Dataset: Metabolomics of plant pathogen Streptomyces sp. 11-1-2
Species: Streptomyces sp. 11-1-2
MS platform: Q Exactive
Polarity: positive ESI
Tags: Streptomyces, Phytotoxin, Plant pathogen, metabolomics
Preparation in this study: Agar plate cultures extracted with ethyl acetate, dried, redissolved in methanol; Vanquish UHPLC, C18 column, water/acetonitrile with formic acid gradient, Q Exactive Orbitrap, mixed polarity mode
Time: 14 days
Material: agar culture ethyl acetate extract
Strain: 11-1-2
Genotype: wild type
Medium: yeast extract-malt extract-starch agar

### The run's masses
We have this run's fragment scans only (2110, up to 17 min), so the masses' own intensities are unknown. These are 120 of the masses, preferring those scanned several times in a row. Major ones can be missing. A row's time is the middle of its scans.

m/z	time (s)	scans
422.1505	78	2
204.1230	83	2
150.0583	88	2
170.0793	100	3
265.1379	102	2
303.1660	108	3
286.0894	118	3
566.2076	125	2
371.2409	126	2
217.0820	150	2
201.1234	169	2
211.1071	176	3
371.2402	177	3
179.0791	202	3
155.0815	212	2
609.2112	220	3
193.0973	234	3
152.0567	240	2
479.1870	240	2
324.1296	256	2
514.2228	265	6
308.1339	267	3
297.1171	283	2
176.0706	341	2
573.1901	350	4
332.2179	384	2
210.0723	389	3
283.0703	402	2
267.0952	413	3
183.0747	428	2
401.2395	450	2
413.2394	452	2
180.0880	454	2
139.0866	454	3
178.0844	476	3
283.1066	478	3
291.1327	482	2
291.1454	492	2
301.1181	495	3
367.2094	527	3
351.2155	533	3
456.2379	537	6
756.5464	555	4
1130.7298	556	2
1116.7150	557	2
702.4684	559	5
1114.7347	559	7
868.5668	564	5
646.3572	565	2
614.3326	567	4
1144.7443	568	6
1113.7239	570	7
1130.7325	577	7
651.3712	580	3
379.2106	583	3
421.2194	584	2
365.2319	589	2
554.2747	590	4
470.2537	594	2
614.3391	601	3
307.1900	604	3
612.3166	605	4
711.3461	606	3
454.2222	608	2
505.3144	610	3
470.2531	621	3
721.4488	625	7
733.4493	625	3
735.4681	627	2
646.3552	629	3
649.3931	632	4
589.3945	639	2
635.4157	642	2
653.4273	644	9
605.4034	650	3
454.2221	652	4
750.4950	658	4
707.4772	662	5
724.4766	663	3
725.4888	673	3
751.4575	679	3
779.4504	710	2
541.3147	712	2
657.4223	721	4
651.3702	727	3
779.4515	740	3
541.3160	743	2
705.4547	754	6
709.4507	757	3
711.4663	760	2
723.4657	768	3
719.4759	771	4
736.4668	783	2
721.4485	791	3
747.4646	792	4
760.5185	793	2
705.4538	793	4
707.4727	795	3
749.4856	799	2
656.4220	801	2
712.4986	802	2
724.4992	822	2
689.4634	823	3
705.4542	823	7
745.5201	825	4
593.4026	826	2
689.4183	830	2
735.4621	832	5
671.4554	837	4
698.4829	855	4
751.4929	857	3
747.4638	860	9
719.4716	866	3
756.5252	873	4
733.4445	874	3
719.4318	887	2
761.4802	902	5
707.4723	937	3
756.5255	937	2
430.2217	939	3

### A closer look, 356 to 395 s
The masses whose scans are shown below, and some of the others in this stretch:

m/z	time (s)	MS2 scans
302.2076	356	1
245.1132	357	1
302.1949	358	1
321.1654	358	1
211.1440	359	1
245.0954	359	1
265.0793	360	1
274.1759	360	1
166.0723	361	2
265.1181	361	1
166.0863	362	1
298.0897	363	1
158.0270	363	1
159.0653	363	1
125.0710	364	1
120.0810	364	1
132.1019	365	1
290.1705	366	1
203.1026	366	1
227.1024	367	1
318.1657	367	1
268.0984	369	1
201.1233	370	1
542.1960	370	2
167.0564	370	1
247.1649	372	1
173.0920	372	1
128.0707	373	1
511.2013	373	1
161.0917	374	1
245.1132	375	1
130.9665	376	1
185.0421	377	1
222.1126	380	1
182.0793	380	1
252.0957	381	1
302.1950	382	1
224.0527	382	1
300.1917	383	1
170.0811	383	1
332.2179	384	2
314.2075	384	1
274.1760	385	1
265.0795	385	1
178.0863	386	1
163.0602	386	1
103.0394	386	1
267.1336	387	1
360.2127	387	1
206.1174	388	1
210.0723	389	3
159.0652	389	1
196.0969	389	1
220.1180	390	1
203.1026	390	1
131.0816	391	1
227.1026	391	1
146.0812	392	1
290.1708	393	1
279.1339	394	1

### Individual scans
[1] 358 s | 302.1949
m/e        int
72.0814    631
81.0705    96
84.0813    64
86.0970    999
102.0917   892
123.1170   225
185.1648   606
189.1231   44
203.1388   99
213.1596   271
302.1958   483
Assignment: Best ion formula, uncertain: C15H28NO5+. (p = 0.74).
Candidates for C15H27NO5 [M+H]+, with the chance of each:
18% CC1(C)CC(OC(=O)CCC(=O)O)CC(C)(C)N1CCO
5% CCON1C(C)(C)CC(OC(=O)CCC(=O)O)CC1(C)C
77% not listed
Peak assignments:
302.1958 C15H28NO5+ (precursor)
123.1170 C9H15+
102.0917 C5H12NO+
86.0970 C5H12N+
84.0813 C5H10N+
81.0705 C6H9+
72.0814 C4H10N+

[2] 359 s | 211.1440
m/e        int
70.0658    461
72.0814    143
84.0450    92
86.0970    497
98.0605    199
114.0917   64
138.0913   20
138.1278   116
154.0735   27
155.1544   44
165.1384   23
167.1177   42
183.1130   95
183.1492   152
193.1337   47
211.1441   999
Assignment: [M+H]+ of C11H18N2O2; a weak lead is Cyclo(proline-leucine), CC(C)CC1NC(=O)C2CCCN2C1=O or something close to it. (p = 0.68). Class: Carboxylic acids and derivatives.
Peak assignments:
211.1441 C11H19N2O2+ (precursor)
193.1337 C11H17N2O+ loss of H2O
183.1492 C10H19N2O+ loss of CO
183.1130 C9H15N2O2+ loss of C2H4
167.1177 C9H15N2O+ loss of C2H4O
165.1384 C10H17N2+ loss of CH2O2
155.1544 C9H19N2+ loss of C2O2
138.1278 C9H16N+ loss of C2H3NO2
138.0913 C8H12NO+ loss of C3H7NO
114.0917 C6H12NO+ loss of C5H7NO
98.0605 C5H8NO+
86.0970 C5H12N+
84.0450 C4H6NO+
72.0814 C4H10N+
70.0658 C4H8N+

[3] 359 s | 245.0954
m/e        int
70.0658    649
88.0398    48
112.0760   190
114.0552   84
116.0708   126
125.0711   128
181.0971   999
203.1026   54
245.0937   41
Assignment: Best ion formula, uncertain: C10H17N2O3S+. (p = 0.76). Class: Carboxylic acids and derivatives.
Candidates for C10H16N2O3S [M+H]+, with the chance of each:
10% Cyclo(L-Pro-OMet), C[S+]([O-])CCC1NC(=O)C2CCCN2C1=O
90% not listed
Peak assignments:
245.0937 C10H17N2O3S+ (precursor)
181.0971 C9H13N2O2+ loss of CH4OS
125.0711 C6H9N2O+
116.0708 C5H10NO2+
114.0552 C5H8NO2+
112.0760 C6H10NO+
88.0398 C3H6NO2+
70.0658 C4H8N+

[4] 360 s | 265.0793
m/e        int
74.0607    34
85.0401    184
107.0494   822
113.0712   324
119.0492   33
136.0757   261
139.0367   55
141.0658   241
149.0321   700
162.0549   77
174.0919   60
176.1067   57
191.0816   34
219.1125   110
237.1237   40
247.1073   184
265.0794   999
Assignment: [M+Na]+ of C10H14N2O5; probably Thymidine, Cc1cn(C2CC(O)C(CO)O2)c(=O)[nH]c1=O or a near isomer. (p = 0.74).
Candidates for C10H14N2O5 [M+Na]+, with the chance of each:
37% Thymidine, Cc1cn(C2CC(O)C(CO)O2)c(=O)[nH]c1=O
3% Cc1cn(C2OCC(O)C2CO)c(=O)nc1O
60% not listed
Peak assignments:
265.0794 C10H14N2NaO5+ (precursor)
191.0816 C10H11N2O2+
162.0549 C9H8NO2+
149.0321 C5H6N2NaO2+
141.0658 C6H9N2O2+
139.0367 C5H8NaO3+
136.0757 C8H10NO+
119.0492 C8H7O+
113.0712 C5H9N2O+
107.0494 C7H7O+
85.0401 C3H5N2O+
74.0607 C3H8NO+

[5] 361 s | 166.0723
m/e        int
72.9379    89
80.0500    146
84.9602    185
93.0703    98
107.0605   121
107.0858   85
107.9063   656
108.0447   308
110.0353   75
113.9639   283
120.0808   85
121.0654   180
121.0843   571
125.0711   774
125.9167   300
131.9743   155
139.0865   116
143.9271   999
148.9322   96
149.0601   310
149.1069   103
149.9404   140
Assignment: Best ion formula, uncertain: C6H8N5O+. The call may need more than this one scan. Much of the strong signal is not assigned to this ion.

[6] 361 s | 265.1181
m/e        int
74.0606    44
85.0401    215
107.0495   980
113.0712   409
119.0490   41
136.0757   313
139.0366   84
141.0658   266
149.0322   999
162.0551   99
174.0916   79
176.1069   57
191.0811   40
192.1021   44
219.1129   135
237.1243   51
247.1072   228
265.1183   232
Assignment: Likely formula C13H16N2O4 ([M+H]+, ion C13H17N2O4+). (p = 0.91). Class: Carboxylic acids and derivatives.
Candidates for C13H16N2O4 [M+H]+, with the chance of each:
43% CC(O)C1NC(=O)C(Cc2ccc(O)cc2)NC1=O
57% not listed
Peak assignments:
265.1183 C13H17N2O4+ (precursor)
247.1072 C13H15N2O3+ loss of H2O
237.1243 C12H17N2O3+ loss of CO
219.1129 C12H15N2O2+ loss of CH2O2
192.1021 C11H14NO2+ loss of C2H3NO2
191.0811 C10H11N2O2+ loss of C3H6O2
176.1069 C11H14NO+ loss of C2H3NO3
174.0916 C11H12NO+ loss of C2H5NO3
162.0551 C9H8NO2+
141.0658 C6H9N2O2+
136.0757 C8H10NO+
119.0490 C8H7O+
113.0712 C5H9N2O+
107.0495 C7H7O+
85.0401 C3H5N2O+
74.0606 C3H8NO+

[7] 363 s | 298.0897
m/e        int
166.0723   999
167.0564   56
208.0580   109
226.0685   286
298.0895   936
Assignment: The ion is C11H17NNaO7+. Another ion of the same compound would help confirm this.

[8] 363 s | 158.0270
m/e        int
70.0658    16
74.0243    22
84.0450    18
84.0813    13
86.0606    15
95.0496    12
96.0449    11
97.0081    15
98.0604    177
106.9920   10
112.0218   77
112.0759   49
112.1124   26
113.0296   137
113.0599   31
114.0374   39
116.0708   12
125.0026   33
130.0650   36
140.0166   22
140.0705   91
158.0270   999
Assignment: Best ion formula, uncertain: C6H8NO2S+. (p = 0.66).
Candidates for C6H7NO2S [M+H]+, with the chance of each:
21% Cc1ncsc1CC(=O)O
79% not listed
Peak assignments:
158.0270 C6H8NO2S+ (precursor)
140.0166 C6H6NOS+ loss of H2O
114.0374 C5H8NS+ loss of CO2
112.0218 C5H6NS+ loss of CH2O2
98.0604 C5H8NO+ loss of COS
96.0449 C5H6NO+ loss of CH2OS
95.0496 C6H7O+ loss of HNOS
86.0606 C4H8NO+ loss of C2OS
84.0450 C4H6NO+ loss of C2H2OS
74.0243 C2H4NO2+ loss of C4H4S
70.0658 C4H8N+ loss of C2O2S

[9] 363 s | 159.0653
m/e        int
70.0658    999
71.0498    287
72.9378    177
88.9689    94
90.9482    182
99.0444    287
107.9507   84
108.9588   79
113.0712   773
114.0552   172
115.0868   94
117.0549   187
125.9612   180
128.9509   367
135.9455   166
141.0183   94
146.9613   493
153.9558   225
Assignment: Precursor loses C2H2O to 117.0549, C2H4O2 to 99.0444. Small ions: 117.0549 C5H9O3+, 114.0552 C5H8NO2+, 113.0712 C5H9N2O+, 99.0444 C5H7O2+.

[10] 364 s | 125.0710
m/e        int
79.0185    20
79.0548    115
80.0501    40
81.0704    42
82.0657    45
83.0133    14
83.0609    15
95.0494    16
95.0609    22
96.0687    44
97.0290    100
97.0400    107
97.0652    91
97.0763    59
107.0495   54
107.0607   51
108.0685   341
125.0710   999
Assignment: Likely formula C6H8N2O ([M+H]+, ion C6H9N2O+). (p = 0.75).
Peak assignments:
125.0710 C6H9N2O+ (precursor)
108.0685 C6H8N2+•
107.0607 C6H7N2+ loss of H2O
97.0763 C5H9N2+ loss of CO
97.0400 C4H5N2O+ loss of C2H4
95.0609 C5H7N2+ loss of CH2O
83.0609 C4H7N2+ loss of C2H2O
82.0657 C5H8N+ loss of HNCO
80.0501 C5H6N+ loss of CH3NO
79.0185 C5H3O+ loss of CH6N2

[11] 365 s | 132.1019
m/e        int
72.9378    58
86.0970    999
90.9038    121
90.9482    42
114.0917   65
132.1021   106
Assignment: [M+H]+ of C6H13NO2; a weak lead is Leucine, CC(C)CC(N)C(=O)O or something close to it. (p = 0.55). Class: Carboxylic acids and derivatives.
Peak assignments:
132.1021 C6H14NO2+ (precursor)
114.0917 C6H12NO+ loss of H2O
86.0970 C5H12N+ loss of CH2O2

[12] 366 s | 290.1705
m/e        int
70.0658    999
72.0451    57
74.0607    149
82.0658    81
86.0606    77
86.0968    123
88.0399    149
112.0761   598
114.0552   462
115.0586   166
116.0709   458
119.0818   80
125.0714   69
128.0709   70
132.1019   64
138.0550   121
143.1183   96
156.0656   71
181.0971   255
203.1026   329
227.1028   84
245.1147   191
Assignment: Best ion formula, uncertain: C12H24N3O5+. (p = 0.71).
Peak assignments:
227.1028 C10H15N2O4+
203.1026 C8H15N2O4+ loss of C4H9NO
181.0971 C9H13N2O2+
156.0656 C7H10NO3+
143.1183 C7H15N2O+
138.0550 C7H8NO2+
132.1019 C6H14NO2+
128.0709 C6H10NO2+
125.0714 C6H9N2O+
119.0818 C4H11N2O2+
116.0709 C5H10NO2+
114.0552 C5H8NO2+
112.0761 C6H10NO+
88.0399 C3H6NO2+
86.0968 C5H12N+
86.0606 C4H8NO+
82.0658 C5H8N+
74.0607 C3H8NO+
72.0451 C3H6NO+
70.0658 C4H8N+

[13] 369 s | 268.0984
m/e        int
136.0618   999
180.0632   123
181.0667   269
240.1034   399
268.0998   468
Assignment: Precursor loses CO to 240.1034. Small ions: 136.0618 C5H6N5+. Possible markers: 136.0618 (protonated adenine).

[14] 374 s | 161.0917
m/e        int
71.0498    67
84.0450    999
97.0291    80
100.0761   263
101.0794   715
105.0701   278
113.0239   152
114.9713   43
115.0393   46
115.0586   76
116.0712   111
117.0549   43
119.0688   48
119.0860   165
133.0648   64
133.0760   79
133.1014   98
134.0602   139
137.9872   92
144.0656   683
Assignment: Best ion formula, uncertain: C6H13N2O3+. Another ion of the same compound would help confirm this. (p = 0.75).
Peak assignments:
144.0656 C6H10NO3+ loss of NH3
117.0549 C5H9O3+ loss of CH4N2
116.0712 C5H10NO2+ loss of CH3NO
115.0393 C5H7O3+ loss of CH6N2
100.0761 C5H10NO+ loss of CH3NO2
97.0291 C5H5O2+
84.0450 C4H6NO+ loss of C2H7NO2
71.0498 C4H7O+ loss of C2H6N2O2

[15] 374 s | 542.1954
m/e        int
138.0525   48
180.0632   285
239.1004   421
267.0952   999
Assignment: Candidate ion formulas, none certain: C27H32N3O7S+, score 0.29.

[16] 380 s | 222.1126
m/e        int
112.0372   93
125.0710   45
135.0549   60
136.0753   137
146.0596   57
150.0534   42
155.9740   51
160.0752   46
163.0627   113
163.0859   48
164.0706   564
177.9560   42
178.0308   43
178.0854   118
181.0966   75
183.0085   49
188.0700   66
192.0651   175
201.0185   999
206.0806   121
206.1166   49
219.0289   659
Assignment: Best ion formula, uncertain: C12H16NO3+. Much of the strong signal is not assigned to this ion.

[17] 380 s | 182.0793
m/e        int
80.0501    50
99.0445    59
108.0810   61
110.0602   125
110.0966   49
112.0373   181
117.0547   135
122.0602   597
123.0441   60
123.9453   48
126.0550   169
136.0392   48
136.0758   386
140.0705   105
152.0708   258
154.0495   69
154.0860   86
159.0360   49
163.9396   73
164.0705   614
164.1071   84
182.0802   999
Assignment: Best ion formula, uncertain: C7H13NNaO3+. The call may need more than this one scan.

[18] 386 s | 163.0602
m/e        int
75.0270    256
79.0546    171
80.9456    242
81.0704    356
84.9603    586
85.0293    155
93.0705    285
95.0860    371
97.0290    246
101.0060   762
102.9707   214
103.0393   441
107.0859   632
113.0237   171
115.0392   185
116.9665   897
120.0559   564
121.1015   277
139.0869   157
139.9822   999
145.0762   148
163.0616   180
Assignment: Best ion formula, uncertain: C6H11O5+.

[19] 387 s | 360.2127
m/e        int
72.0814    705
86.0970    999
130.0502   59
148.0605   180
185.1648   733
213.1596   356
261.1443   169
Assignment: [M+H]+ of C16H29N3O6; a weak lead is Ile-Val-Glu, CCC(C)C(N)C(=O)NC(C(=O)NC(CCC(=O)O)C(=O)O)C(C)C or something close to it. (p = 0.52). Class: Polypeptides.
Candidates for C16H29N3O6 [M+H]+, with the chance of each:
29% Ile-Val-Glu, CCC(C)C(N)C(=O)NC(C(=O)NC(CCC(=O)O)C(=O)O)C(C)C
6% Leu-Val-Glu, CC(C)CC(N)C(=O)NC(C(=O)NC(CCC(=O)O)C(=O)O)C(C)C
4% Val-Ile-Glu, CCC(C)C(NC(=O)C(N)C(C)C)C(=O)NC(CCC(=O)O)C(=O)O
61% not listed
Peak assignments:
261.1443 C11H21N2O5+ loss of C5H9NO
213.1596 C11H21N2O2+
185.1648 C10H21N2O+
148.0605 C5H10NO4+
130.0502 C5H8NO3+
86.0970 C5H12N+
72.0814 C4H10N+

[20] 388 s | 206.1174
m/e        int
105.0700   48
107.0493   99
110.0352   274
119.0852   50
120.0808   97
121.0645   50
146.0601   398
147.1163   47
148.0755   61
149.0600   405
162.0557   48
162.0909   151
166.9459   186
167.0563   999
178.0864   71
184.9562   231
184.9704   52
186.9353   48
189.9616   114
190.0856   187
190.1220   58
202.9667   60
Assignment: Likely formula C12H15NO2 ([M+H]+, ion C12H16NO2+). Much of the strong signal is not assigned to this ion.

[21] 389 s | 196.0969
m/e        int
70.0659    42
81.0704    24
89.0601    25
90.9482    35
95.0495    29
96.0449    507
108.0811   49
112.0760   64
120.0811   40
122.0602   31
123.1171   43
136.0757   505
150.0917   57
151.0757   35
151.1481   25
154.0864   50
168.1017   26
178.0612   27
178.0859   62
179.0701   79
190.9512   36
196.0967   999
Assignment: Likely formula C10H13NO3 ([M+H]+, ion C10H14NO3+). (p = 0.76).
Peak assignments:
196.0967 C10H14NO3+ (precursor)
179.0701 C10H11O3+ loss of NH3
178.0859 C10H12NO2+ loss of H2O
168.1017 C9H14NO2+ loss of CO
154.0864 C8H12NO2+ loss of C2H2O
151.0757 C9H11O2+ loss of CH3NO
150.0917 C9H12NO+ loss of CH2O2
136.0757 C8H10NO+ loss of C2H4O2
122.0602 C7H8NO+ loss of C3H6O2
120.0811 C8H10N+ loss of C2H4O3
112.0760 C6H10NO+ loss of C4H4O2
108.0811 C7H10N+ loss of C3H4O3
96.0449 C5H6NO+
95.0495 C6H7O+
89.0601 C4H9O2+
81.0704 C6H9+
70.0659 C4H8N+

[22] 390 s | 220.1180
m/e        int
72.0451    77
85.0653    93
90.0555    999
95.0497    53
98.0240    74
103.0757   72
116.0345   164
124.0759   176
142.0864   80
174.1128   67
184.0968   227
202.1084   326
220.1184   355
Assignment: Neutral formula C9H17NO5 ([M+H]+); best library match pantothenic acid, SMILES OCC(C)(C)C(O)C(=O)NCCC(=O)O. Belongs to Organic oxygen compounds / Organooxygen compounds.
Peak assignments:
220.1184 C9H18NO5+ (precursor)
202.1084 C9H16NO4+ loss of H2O
184.0968 C9H14NO3+ loss of 2 H2O
174.1128 C8H16NO3+ loss of CH2O2
142.0864 C7H12NO2+ loss of C2H6O3
124.0759 C7H10NO+
116.0345 C4H6NO3+ from *C(=O)NCCC(=O)O
103.0757 C5H11O2+ from *C(O)C(C)(C)CO
98.0240 C4H4NO2+
95.0497 C6H7O+
90.0555 C3H8NO2+
85.0653 C5H9O+
72.0451 C3H6NO+

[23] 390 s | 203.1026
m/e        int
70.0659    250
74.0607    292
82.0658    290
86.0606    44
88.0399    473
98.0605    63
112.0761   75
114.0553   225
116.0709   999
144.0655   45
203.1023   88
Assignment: The ion is C8H15N2O4+. (p = 0.98).
Peak assignments:
203.1023 C8H15N2O4+ (precursor)
144.0655 C6H10NO3+ loss of C2H5NO
116.0709 C5H10NO2+ loss of C3H5NO2
114.0553 C5H8NO2+ loss of C3H7NO2
112.0761 C6H10NO+ loss of C2H5NO3
98.0605 C5H8NO+
88.0399 C3H6NO2+
86.0606 C4H8NO+
82.0658 C5H8N+
74.0607 C3H8NO+
70.0659 C4H8N+

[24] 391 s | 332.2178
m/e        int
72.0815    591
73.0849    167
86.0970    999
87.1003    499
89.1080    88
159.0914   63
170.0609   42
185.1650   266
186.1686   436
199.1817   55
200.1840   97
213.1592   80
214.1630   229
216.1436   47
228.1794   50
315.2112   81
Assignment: Likely formula C15H29N3O5 ([M+H]+, ion C15H30N3O5+). (p = 0.99).
Peak assignments:
213.1592 C11H21N2O2+
199.1817 C11H23N2O+
185.1650 C10H21N2O+
170.0609 C11H8NO+
159.0914 C10H11N2+
89.1080 C4H13N2+
86.0970 C5H12N+
72.0815 C4H10N+

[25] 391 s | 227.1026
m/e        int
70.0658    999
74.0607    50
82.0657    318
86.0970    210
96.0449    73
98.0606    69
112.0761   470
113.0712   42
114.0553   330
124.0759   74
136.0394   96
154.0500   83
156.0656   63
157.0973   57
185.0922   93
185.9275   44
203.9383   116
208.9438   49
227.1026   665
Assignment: The ion is C10H15N2O4+. (p = 0.99). Class: Carboxylic acids and derivatives.
Peak assignments:
227.1026 C10H15N2O4+ (precursor)
185.0922 C8H13N2O3+ loss of C2H2O
157.0973 C7H13N2O2+ loss of C3H2O2
156.0656 C7H10NO3+ loss of C3H5NO
154.0500 C7H8NO3+ loss of C3H7NO
136.0394 C7H6NO2+ loss of C3H9NO2
124.0759 C7H10NO+
114.0553 C5H8NO2+
113.0712 C5H9N2O+
112.0761 C6H10NO+
98.0606 C5H8NO+
96.0449 C5H6NO+
86.0970 C5H12N+
82.0657 C5H8N+
74.0607 C3H8NO+
70.0658 C4H8N+

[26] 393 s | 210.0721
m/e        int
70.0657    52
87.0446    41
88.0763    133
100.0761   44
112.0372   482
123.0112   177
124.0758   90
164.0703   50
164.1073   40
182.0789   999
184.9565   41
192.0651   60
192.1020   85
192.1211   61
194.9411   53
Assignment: Small ions: 124.0758 C7H10NO+.

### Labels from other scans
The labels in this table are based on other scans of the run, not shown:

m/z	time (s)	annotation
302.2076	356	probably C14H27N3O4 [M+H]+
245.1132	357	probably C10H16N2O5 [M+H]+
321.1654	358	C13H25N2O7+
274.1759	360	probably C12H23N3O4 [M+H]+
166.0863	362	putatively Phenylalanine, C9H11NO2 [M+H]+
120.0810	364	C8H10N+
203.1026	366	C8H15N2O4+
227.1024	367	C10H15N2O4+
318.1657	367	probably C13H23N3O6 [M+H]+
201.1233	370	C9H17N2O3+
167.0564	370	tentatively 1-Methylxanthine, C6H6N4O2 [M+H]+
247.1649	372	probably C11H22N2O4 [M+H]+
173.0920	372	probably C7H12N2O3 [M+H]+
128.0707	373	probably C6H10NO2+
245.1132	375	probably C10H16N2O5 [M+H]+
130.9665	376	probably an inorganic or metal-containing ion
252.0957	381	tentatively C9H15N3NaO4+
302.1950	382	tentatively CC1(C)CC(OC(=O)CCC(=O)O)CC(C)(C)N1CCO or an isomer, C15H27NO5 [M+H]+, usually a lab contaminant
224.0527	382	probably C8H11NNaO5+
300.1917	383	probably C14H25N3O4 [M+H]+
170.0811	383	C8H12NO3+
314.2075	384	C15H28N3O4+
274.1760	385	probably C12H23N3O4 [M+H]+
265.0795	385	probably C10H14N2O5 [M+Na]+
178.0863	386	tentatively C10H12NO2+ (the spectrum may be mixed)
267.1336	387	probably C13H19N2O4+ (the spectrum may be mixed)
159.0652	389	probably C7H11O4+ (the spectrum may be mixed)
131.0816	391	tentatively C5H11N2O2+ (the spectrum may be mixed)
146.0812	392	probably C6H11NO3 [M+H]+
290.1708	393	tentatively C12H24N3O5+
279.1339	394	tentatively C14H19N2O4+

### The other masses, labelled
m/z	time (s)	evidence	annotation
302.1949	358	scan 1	tentatively C15H28NO5+
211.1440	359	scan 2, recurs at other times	tentatively Cyclo(proline-leucine) or an isomer, C11H18N2O2 [M+H]+ (perhaps background, or a peak's tail)
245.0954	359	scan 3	tentatively C10H17N2O3S+
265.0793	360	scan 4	likely Thymidine or an isomer, C10H14N2O5 [M+Na]+
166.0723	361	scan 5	tentatively C6H8N5O+ (the spectrum may be mixed)
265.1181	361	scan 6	probably C13H16N2O4 [M+H]+
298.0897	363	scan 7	probably C11H17NNaO7+
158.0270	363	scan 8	tentatively C6H8NO2S+
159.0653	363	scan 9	unknown
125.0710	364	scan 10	probably C6H8N2O [M+H]+
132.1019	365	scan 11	tentatively Leucine or an isomer, C6H13NO2 [M+H]+
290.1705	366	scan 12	tentatively C12H24N3O5+
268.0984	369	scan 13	unknown
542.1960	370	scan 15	unknown
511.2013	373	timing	probably [2M+Na]+ of the molecule that gives 245.1132 (C10H16N2O5)
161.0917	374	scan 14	tentatively C6H13N2O3+
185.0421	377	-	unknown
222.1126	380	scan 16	tentatively C12H16NO3+ (the spectrum may be mixed)
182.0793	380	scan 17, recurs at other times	tentatively C7H13NNaO3+ (perhaps background, or a peak's tail)
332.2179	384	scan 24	probably C15H29N3O5 [M+H]+
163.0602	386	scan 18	tentatively C6H11O5+
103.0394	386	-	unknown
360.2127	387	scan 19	tentatively Ile-Val-Glu or an isomer, C16H29N3O6 [M+H]+
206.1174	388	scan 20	probably C12H15NO2 [M+H]+ (the spectrum may be mixed)
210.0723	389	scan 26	unknown
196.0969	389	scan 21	probably C10H13NO3 [M+H]+
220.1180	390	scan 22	putatively pantothenic acid, C9H17NO5 [M+H]+
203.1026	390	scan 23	C8H15N2O4+
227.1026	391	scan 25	C10H15N2O4+

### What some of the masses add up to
- At 375 s, 2 masses probably come from one molecule, C10H16N2O5: 245.1132 [M+H]+ and 511.2013 [2M+Na]+.